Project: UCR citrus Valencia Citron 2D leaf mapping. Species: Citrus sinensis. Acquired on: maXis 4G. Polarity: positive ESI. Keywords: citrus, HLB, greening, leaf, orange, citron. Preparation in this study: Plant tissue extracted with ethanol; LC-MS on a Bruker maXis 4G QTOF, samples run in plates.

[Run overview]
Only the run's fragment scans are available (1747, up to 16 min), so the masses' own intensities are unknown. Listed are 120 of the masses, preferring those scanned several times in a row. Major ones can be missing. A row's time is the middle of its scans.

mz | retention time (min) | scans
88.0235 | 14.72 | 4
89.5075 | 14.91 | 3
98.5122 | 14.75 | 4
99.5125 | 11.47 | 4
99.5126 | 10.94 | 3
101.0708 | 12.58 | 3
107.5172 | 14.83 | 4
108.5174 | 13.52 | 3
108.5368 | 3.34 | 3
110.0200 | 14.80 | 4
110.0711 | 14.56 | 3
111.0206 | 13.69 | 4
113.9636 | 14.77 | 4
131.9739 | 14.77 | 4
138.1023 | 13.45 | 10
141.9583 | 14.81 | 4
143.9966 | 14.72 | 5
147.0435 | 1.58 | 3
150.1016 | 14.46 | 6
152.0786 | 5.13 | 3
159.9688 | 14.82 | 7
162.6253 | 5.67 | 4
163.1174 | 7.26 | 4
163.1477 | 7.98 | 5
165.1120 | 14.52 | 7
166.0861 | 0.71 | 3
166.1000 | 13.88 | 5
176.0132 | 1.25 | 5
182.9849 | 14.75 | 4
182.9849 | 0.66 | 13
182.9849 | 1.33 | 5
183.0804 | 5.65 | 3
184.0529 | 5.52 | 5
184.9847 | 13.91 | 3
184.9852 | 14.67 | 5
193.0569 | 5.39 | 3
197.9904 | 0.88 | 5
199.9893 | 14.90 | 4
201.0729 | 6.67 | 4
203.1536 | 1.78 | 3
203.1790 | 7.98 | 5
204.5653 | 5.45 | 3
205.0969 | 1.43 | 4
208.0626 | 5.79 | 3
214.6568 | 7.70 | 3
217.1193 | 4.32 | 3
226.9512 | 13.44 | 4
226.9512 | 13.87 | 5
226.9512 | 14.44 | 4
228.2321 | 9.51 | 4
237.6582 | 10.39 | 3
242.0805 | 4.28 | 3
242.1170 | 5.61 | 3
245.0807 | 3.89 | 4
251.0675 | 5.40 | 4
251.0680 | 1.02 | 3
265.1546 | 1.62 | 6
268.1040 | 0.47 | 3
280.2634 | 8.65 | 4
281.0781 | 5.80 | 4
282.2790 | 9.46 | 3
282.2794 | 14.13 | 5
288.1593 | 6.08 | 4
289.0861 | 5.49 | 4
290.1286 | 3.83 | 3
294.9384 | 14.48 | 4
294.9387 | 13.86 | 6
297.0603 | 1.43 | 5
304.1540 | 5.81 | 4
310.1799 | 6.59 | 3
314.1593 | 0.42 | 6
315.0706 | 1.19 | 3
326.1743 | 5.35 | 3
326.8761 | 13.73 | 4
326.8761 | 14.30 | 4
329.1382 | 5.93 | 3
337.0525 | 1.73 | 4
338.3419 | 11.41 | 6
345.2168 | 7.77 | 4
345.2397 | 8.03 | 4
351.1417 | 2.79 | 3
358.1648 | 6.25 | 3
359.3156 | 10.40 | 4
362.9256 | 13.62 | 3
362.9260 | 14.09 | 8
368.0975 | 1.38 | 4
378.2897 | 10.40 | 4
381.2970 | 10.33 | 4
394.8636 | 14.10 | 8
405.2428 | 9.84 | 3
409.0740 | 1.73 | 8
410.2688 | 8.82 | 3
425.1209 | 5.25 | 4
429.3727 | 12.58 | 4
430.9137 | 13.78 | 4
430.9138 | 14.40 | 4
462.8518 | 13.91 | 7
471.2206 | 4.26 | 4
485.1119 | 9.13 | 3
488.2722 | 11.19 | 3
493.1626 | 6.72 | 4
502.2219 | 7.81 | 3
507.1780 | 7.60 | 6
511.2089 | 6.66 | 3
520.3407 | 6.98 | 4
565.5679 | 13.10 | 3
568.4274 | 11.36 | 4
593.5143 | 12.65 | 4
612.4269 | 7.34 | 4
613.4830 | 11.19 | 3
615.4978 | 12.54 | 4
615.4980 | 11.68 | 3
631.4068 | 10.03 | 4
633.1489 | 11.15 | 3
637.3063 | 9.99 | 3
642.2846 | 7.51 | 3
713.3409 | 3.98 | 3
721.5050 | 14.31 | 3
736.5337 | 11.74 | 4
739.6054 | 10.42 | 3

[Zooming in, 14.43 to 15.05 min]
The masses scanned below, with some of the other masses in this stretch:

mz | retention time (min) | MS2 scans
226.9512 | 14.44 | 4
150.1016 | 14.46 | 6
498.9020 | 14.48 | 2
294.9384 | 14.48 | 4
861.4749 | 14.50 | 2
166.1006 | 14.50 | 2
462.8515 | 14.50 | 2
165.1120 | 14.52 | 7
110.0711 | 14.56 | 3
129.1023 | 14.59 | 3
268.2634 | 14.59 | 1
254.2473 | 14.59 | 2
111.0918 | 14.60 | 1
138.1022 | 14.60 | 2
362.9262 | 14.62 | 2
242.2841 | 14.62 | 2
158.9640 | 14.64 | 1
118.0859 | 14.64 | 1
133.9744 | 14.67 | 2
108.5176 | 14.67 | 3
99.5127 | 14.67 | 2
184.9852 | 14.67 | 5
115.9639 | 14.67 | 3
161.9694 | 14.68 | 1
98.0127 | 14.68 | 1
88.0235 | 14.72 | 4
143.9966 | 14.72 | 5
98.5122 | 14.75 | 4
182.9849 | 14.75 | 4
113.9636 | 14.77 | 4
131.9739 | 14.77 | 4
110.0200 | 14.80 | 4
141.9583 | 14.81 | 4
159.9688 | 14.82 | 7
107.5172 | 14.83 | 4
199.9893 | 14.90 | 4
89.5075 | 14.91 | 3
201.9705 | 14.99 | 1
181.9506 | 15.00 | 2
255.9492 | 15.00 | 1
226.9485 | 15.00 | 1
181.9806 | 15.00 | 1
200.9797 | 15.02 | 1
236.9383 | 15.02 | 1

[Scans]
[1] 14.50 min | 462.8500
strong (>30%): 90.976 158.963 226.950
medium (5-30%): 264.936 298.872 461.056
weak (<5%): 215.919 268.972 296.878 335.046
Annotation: Reads as inorganic or metal-containing ion.

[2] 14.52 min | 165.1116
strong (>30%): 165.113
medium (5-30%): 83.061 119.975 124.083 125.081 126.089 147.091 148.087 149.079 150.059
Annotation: The ion at 83.061 would be the monomer if this is a proton-bound dimer. By mass alone: 83.061 C4H7N2+.

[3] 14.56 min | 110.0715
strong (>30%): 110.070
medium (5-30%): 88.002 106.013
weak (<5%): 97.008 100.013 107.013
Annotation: The ion is C5H8N3+. A better scan would help confirm this.

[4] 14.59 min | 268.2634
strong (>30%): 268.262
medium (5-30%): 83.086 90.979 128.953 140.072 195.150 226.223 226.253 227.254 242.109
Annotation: Best ion formula, uncertain: C17H34NO+.

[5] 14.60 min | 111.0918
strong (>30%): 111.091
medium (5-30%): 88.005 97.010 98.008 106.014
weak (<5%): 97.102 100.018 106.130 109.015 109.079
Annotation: Best ion formula, uncertain: C6H11N2+. A better scan would help confirm this.

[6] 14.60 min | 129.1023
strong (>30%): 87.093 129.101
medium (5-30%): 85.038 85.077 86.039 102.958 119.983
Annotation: The ion is C6H13N2O+. A better scan would help confirm this.

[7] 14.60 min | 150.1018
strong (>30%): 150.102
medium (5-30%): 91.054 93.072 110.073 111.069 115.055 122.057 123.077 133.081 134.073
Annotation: The ion is C8H12N3+. A better scan would help confirm this.

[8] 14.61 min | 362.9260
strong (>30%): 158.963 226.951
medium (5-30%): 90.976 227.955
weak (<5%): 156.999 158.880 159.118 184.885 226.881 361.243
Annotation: Reads as salt cluster ion.

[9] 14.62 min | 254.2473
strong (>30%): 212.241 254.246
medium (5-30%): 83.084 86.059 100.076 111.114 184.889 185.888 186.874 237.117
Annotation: Best ion formula, uncertain: C16H32NO+. A better scan would help confirm this.

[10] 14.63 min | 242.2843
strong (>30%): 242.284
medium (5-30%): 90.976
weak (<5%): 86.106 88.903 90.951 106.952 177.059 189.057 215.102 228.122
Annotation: Best ion formula, uncertain: C16H36N+.

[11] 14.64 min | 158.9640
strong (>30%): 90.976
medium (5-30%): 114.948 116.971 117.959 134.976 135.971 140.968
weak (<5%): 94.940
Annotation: Reads as salt cluster ion.

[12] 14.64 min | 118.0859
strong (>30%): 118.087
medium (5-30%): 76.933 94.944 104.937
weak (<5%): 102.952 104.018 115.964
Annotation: The ion is C5H12NO2+. A better scan would help confirm this.

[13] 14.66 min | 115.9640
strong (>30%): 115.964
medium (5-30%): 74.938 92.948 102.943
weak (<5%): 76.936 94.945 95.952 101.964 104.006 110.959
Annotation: Reads as inorganic or metal-containing ion.

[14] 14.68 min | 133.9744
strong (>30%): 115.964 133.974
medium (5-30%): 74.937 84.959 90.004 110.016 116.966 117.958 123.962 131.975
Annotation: Reads as inorganic or metal-containing ion.

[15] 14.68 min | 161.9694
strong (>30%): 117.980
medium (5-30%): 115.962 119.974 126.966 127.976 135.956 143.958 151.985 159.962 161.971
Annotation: Reads as inorganic or metal-containing ion. A better scan would help confirm this.

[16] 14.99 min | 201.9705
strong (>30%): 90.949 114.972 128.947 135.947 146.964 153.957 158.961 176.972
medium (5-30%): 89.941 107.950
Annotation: Not annotated.

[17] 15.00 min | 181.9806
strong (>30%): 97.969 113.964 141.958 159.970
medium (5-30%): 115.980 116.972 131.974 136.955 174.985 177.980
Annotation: Reads as inorganic or metal-containing ion.

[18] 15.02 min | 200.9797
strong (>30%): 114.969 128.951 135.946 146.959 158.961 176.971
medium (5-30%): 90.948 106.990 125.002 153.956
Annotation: Reads as inorganic or metal-containing ion. A better scan would help confirm this.

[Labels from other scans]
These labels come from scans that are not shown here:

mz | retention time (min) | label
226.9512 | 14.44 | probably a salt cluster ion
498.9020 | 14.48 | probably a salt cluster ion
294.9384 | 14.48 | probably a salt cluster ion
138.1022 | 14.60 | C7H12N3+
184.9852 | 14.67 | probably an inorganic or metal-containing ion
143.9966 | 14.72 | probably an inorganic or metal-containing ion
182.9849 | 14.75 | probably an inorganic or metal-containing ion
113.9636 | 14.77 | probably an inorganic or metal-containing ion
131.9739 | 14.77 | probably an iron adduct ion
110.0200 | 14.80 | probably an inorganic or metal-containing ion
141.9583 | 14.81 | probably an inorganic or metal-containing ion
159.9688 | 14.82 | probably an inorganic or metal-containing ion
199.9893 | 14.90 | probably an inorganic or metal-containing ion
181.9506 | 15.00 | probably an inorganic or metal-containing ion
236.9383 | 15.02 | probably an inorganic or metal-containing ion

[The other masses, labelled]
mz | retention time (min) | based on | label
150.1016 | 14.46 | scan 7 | probably C8H12N3+
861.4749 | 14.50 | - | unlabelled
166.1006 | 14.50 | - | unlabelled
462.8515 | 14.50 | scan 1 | probably an inorganic or metal-containing ion
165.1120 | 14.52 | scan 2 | unlabelled
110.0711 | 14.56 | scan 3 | probably C5H8N3+
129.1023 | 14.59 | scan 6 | probably C6H13N2O+
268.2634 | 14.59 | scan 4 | tentatively C17H34NO+
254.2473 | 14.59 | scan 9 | tentatively C16H32NO+
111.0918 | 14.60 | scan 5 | tentatively C6H11N2+
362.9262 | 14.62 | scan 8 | probably a salt cluster ion
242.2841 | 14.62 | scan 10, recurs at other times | tentatively C16H36N+ (perhaps background, or a peak's tail)
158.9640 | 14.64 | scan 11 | probably a salt cluster ion
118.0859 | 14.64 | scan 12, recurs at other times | probably C5H12NO2+ (perhaps background, or a peak's tail)
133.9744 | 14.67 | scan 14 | probably an inorganic or metal-containing ion
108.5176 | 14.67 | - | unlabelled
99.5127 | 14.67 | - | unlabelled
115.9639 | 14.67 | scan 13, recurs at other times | probably an inorganic or metal-containing ion (perhaps background, or a peak's tail)
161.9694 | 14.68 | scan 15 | probably an inorganic or metal-containing ion
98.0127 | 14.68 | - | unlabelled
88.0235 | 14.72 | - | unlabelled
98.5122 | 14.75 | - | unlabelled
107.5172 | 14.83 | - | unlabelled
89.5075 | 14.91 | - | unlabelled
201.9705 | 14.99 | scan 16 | unlabelled
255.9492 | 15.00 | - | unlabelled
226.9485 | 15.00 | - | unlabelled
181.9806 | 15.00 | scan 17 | probably an inorganic or metal-containing ion
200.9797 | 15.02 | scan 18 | probably an inorganic or metal-containing ion